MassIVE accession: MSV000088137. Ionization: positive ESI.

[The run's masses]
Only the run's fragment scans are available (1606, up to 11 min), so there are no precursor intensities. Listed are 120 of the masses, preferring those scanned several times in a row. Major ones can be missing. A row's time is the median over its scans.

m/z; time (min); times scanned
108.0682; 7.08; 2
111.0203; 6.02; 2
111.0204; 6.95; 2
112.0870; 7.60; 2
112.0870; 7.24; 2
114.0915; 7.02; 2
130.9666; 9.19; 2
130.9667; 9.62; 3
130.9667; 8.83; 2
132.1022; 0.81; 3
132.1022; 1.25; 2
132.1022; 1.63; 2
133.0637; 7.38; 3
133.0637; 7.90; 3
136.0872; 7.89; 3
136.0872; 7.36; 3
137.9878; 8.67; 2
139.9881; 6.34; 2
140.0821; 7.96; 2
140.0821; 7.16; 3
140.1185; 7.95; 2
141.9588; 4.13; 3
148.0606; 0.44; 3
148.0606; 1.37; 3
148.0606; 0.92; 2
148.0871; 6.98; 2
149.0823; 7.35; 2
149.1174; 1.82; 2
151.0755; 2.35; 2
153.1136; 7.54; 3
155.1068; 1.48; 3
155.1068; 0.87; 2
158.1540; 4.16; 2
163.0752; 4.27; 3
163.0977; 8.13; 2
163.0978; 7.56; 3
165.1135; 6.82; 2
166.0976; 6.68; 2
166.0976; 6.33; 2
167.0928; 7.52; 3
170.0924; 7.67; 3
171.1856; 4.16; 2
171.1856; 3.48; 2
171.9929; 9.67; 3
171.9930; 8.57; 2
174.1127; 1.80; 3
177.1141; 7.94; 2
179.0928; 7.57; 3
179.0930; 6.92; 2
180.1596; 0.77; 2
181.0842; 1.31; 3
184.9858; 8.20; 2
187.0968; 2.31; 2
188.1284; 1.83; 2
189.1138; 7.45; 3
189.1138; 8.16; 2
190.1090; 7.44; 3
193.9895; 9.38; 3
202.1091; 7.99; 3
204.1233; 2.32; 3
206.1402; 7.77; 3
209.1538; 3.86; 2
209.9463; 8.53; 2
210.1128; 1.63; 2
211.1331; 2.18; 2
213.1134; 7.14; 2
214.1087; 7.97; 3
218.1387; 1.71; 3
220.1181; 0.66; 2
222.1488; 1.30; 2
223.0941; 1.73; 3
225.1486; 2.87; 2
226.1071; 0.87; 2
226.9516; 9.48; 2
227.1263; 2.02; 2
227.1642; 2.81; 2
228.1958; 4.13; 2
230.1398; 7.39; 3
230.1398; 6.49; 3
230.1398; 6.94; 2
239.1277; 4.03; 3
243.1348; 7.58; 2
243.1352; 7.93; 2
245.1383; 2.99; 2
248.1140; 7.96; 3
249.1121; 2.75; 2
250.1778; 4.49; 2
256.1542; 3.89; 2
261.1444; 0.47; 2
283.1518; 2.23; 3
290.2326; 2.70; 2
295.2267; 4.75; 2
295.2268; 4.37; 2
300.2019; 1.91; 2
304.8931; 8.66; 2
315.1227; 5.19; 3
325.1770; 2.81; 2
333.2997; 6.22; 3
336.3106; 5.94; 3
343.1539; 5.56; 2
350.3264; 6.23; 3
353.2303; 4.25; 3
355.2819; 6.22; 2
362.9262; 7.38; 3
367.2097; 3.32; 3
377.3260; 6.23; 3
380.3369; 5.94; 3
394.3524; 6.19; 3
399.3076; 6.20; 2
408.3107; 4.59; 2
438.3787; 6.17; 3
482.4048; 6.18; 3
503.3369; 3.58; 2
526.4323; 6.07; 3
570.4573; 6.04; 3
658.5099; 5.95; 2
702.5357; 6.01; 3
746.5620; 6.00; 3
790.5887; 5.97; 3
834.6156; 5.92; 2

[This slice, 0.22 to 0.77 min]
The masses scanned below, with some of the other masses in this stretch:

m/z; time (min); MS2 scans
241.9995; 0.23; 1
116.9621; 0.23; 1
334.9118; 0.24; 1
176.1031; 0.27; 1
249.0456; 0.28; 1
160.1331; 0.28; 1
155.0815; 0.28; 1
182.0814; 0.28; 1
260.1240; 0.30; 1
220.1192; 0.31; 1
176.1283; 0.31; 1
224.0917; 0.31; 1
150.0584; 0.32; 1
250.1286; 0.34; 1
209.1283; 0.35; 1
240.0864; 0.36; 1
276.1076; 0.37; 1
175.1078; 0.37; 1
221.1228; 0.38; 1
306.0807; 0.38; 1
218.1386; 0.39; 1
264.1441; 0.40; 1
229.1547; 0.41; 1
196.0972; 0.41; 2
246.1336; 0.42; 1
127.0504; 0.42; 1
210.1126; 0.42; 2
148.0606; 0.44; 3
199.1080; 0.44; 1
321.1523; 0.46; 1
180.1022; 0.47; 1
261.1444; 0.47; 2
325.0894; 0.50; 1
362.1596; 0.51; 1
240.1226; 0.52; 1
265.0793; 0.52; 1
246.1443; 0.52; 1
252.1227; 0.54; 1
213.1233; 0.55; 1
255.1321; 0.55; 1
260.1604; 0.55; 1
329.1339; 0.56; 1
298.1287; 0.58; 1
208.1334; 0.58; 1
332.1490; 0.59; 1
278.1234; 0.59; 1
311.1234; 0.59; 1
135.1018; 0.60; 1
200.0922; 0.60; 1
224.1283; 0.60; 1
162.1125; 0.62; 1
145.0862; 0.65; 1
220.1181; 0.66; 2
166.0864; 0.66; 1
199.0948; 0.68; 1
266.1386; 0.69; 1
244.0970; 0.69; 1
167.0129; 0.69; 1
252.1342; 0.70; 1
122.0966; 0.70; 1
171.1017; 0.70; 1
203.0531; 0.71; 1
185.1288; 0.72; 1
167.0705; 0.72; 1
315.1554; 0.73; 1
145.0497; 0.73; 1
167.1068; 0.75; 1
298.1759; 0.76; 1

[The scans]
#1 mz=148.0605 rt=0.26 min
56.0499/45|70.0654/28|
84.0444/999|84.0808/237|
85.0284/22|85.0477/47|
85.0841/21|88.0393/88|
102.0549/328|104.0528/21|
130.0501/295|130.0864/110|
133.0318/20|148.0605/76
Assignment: Putatively glutamic acid (C5H9NO4, [M+H]+): NC(CCC(=O)O)C(=O)O

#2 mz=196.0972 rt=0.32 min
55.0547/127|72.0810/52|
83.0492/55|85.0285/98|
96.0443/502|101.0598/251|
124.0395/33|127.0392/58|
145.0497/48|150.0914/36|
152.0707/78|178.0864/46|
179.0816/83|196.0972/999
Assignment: Composition C10H14NO3+; not identified further.

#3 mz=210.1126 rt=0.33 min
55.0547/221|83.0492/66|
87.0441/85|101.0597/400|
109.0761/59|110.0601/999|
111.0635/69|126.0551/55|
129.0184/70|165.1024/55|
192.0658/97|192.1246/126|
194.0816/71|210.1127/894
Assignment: Ion C11H16NO3+, likely [M+H]+ of C11H15NO3; structure open.

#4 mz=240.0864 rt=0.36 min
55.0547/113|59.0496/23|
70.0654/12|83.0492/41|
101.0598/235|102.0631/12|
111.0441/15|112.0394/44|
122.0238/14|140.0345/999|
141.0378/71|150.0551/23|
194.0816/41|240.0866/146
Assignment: Ion C11H14NO5+, likely [M+H]+ of C11H13NO5; structure open. Likely class: Pyridines and derivatives.

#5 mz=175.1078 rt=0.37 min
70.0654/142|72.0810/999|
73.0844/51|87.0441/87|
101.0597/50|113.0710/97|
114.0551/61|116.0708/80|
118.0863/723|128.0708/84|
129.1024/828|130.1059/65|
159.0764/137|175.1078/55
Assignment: Gly-Val, C7H14N2O3, [M+H]+, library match (level 2). SMILES CC(C)C(NC(=O)CN)C(=O)O

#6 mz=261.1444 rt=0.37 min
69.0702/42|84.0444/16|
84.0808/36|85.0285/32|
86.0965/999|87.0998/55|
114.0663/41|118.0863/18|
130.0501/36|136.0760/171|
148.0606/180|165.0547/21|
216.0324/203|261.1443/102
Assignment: C11H20N2O5, [M+H]+: Leu-Glu or an isomer (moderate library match). CC(C)CC(N)C(=O)NC(CCC(=O)O)C(=O)O

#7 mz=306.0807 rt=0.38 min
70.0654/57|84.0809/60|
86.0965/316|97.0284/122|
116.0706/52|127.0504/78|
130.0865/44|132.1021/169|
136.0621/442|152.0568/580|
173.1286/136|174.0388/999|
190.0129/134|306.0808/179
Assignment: Precursor loses C5H8O4 to 174.0388. Ion C10H13N5NaO5+, likely [M+Na]+ of C10H13N5O5; structure open. Another ion of the same compound would help confirm this.

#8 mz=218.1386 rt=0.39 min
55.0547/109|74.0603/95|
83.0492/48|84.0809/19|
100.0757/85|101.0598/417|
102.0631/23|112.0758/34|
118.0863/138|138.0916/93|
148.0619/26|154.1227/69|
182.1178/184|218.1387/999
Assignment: Composition C10H20NO4+; not identified further.

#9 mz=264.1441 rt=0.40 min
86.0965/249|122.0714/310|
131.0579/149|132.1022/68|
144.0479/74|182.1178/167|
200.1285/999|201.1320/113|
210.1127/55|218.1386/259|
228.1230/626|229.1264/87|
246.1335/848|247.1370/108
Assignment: Level 3: related to the [M+H]+ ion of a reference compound, CC(C)CC(NC(C=O)C(O)C(O)C(O)CO)C(=O)O, with -CH2O (-30.0106 Da). That gives C11H21NO6 ([M+H]+). The scaffold is a hypothesis.

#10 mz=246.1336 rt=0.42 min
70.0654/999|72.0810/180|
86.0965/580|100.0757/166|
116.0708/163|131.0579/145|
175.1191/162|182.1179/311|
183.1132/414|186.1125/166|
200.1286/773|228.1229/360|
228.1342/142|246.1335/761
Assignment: Composition C11H20NO5+; not identified further. Likely class: Carboxylic acids and derivatives.

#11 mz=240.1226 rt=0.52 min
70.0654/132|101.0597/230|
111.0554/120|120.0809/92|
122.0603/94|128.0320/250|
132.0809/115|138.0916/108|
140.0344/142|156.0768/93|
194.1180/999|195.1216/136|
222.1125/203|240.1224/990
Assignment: Best ion formula, uncertain: C12H18NO4+.

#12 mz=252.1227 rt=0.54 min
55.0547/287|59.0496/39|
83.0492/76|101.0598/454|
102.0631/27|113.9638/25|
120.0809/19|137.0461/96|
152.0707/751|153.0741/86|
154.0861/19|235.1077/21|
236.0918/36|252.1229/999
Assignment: Composition C13H18NO4+; not identified further.

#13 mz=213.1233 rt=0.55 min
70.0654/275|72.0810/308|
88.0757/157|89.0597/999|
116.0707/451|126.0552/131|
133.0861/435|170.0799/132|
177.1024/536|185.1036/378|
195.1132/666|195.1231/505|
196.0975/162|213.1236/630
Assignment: Ion C10H17N2O3+, likely [M+H]+ of C10H16N2O3; structure open.
Candidates for C10H16N2O3 [M+H]+, with the chance of each:
- OCCc1cnc(CCO)c(CCO)n1 (in silico) (13%)
- none of these (87%)

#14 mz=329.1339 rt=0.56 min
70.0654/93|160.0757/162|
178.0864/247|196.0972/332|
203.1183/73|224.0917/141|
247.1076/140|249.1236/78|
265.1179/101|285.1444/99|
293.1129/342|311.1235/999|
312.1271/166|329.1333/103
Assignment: Ion C14H21N2O7+, likely [M+H]+ of C14H20N2O7; structure open.

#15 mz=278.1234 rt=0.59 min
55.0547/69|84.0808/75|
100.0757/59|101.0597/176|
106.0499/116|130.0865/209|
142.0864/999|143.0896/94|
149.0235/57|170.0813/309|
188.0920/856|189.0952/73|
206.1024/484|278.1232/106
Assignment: Ion C11H20NO7+, likely [M+H]+ of C11H19NO7; structure open.

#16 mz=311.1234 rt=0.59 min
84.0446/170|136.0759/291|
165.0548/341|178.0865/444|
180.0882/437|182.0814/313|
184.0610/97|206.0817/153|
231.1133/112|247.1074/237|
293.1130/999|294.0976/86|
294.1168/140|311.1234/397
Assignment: Elutes with scan 14, and the two masses fit one molecule, C14H20N2O7, as [M+H]+ there and [M+H-H2O]+ here. Going by this scan only: Precursor loses H2O to 293.1130, CH2O2 + H2O to 247.1074, C5H7NO3 to 182.0814. [M+H]+ of C14H18N2O6; probably Glutamyltyrosine, NC(CCC(=O)NC(Cc1ccc(O)cc1)C(=O)O)C(=O)O or a near isomer.
Candidates for C14H18N2O6 [M+H]+, with the chance of each:
- Glutamyltyrosine, NC(CCC(=O)NC(Cc1ccc(O)cc1)C(=O)O)C(=O)O (29%)
- alpha-Glutamyl-Tyrosine, NC(CCC(=O)O)C(=O)NC(Cc1ccc(O)cc1)C(=O)O (20%)
- none of these (51%)

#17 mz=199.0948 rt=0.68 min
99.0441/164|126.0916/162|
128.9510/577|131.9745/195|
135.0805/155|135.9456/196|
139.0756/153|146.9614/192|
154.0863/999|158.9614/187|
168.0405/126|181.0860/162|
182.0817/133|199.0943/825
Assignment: Best ion formula, uncertain: C8H16NaO4+. Another ion of the same compound would help confirm this. Some main peaks are unassigned, so the spectrum may be mixed.

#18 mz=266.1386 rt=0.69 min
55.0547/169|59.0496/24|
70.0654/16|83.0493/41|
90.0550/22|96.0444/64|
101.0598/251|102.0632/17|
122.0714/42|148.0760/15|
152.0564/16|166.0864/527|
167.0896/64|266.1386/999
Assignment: Best ion formula, uncertain: C14H20NO4+.

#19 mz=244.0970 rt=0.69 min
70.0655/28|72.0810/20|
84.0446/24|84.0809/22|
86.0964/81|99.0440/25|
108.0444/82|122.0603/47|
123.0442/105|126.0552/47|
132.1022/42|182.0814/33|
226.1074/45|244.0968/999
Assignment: Best ion formula, uncertain: C14H14NO3+.

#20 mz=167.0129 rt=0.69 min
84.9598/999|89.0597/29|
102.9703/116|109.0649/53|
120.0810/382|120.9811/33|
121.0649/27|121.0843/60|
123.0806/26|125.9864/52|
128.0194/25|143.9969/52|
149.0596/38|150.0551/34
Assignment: Likely calcium adduct ion: CaC5H7N2O2+.

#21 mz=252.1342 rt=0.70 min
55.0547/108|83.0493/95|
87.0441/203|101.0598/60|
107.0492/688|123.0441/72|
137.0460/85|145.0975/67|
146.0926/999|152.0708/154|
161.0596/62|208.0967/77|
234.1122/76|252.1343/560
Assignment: Ion C12H18N3O3+, likely [M+H]+ of C12H17N3O3; structure open.

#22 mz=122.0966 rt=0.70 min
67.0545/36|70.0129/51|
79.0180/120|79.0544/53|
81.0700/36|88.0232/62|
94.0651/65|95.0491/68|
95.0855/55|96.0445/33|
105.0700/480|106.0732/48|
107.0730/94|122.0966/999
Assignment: Precursor loses NH3 to 105.0700, HCN to 95.0855, C2H4 to 94.0651. Ion C8H12N+, likely [M+H]+ of C8H11N; structure open.
Candidates for C8H11N [M+H]+, with the chance of each:
- Phenethylamine, NCCc1ccccc1 (15%)
- 2,6-Xylidine, Cc1cccc(C)c1N (6%)
- none of these (79%)

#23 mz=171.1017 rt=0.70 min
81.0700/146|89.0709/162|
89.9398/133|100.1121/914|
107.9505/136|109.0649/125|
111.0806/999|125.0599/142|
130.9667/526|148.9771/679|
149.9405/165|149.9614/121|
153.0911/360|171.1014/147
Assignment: Precursor loses H2O to 153.0911, C2H6O to 125.0599, C2H4O2 to 111.0806. Ion C9H15O3+, likely [M+H]+ of C9H14O3; structure open. Some main peaks are unassigned, so the spectrum may be mixed.

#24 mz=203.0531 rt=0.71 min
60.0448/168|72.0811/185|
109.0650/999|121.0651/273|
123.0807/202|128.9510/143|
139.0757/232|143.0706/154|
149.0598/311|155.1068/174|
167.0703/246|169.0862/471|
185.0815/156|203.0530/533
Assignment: Fragments with one fitting formula: 60.0448 C2H6NO+.

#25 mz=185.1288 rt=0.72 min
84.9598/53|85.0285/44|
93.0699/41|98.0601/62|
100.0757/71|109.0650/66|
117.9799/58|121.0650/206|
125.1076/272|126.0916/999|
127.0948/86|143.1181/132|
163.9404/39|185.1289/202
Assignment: Precursor loses C2H2O to 143.1181, C2H4O2 to 125.1076. Ion C9H17N2O2+, likely [M+H]+ of C9H16N2O2; structure open.
Candidates for C9H16N2O2 [M+H]+, with the chance of each:
- N-[3-(2-oxopyrrolidin-1-yl)propyl]acetamide, CC(=O)NCCCN1CCCC1=O (47%)
- none of these (53%)

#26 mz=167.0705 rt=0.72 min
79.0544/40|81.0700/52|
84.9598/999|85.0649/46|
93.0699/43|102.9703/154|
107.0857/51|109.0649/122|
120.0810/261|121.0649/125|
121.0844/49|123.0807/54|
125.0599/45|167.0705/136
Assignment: Precursor loses CH2O2 to 121.0649. Fragments with one fitting formula: 123.0807 C8H11O+, 121.0649 C8H9O+, 109.0649 C7H9O+, 107.0857 C8H11+, 81.0700 C6H9+.

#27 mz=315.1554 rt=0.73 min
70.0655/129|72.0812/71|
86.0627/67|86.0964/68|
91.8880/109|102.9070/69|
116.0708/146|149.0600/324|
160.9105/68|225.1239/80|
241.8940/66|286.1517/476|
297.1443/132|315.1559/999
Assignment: Precursor loses H2O to 297.1443. Best ion formula, uncertain: C14H23N2O6+. This scan alone may not settle the call.

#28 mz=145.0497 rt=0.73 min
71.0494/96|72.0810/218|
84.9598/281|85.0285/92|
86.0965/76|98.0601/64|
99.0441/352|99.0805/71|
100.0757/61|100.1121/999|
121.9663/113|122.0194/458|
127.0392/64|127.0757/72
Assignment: Precursor loses CH2O2 to 99.0441. Composition C6H9O4+; not identified further. Some main peaks are unassigned, so the spectrum may be mixed.

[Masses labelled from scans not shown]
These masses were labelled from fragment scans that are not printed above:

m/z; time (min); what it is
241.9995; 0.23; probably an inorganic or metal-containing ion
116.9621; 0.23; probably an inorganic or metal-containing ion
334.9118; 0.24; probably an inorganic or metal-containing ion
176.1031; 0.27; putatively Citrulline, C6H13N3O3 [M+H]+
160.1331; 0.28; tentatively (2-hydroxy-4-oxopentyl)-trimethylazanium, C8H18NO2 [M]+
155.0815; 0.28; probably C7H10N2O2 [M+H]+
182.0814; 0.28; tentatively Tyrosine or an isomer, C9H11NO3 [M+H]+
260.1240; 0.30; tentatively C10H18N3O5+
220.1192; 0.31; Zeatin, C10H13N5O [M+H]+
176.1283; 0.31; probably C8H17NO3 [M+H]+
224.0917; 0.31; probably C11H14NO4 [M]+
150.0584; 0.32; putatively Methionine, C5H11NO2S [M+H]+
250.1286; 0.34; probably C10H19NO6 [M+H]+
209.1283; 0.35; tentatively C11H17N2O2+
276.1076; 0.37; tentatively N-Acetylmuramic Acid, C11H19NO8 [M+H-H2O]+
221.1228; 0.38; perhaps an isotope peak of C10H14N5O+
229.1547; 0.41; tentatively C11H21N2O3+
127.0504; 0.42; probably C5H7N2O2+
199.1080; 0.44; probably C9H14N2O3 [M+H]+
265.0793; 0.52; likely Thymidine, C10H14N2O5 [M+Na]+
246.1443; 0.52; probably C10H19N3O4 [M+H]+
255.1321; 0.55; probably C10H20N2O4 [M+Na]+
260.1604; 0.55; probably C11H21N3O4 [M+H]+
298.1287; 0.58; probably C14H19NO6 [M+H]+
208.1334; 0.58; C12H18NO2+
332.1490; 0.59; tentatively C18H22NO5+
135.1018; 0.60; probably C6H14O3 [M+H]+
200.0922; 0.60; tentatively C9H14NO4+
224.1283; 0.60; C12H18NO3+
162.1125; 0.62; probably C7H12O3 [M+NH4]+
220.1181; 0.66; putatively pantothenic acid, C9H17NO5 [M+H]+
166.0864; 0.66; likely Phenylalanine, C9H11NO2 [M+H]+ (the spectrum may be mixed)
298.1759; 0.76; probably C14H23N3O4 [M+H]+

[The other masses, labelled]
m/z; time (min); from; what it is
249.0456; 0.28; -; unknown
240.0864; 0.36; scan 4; probably C11H13NO5 [M+H]+
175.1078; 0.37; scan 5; putatively Gly-Val, C7H14N2O3 [M+H]+
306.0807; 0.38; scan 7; probably C10H13N5O5 [M+Na]+
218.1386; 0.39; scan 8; C10H20NO4+
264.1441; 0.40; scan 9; probably C11H21NO6 [M+H]+
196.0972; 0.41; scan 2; C10H14NO3+
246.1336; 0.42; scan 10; C11H20NO5+
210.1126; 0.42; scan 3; probably C11H15NO3 [M+H]+
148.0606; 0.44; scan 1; putatively glutamic acid, C5H9NO4 [M+H]+
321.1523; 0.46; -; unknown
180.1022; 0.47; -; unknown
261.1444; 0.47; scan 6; tentatively Leu-Glu or an isomer, C11H20N2O5 [M+H]+
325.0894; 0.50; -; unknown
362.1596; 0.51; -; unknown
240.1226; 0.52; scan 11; tentatively C12H18NO4+
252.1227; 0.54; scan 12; C13H18NO4+
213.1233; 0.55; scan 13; probably C10H16N2O3 [M+H]+
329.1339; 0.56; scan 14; probably C14H20N2O7 [M+H]+
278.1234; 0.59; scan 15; probably C11H19NO7 [M+H]+
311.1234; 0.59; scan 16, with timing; likely Glutamyltyrosine or an isomer, C14H18N2O6 [M+H]+, though it may just be [M+H-H2O]+ of the molecule that gives 329.1339 (C14H20N2O7)
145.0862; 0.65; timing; probably [M+H]+ of the molecule that gives 162.1125 (C7H12O3)
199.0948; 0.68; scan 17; tentatively C8H16NaO4+ (the spectrum may be mixed)
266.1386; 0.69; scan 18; tentatively C14H20NO4+
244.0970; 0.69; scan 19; tentatively C14H14NO3+
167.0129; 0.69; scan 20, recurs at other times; probably a calcium adduct ion (perhaps background, or a peak's tail)
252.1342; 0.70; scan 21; probably C12H17N3O3 [M+H]+
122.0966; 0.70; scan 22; probably C8H11N [M+H]+
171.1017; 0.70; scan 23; probably C9H14O3 [M+H]+ (the spectrum may be mixed)
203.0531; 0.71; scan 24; unknown
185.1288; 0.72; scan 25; probably C9H16N2O2 [M+H]+
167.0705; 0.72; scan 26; unknown
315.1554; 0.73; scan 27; tentatively C14H23N2O6+
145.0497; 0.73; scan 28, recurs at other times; probably C6H9O4+ (the spectrum may be mixed) (perhaps background, or a peak's tail)
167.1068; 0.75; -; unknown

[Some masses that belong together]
- At 0.62 min, 2 masses probably come from one molecule, C7H12O3: 162.1125 [M+NH4]+ and 145.0862 [M+H]+.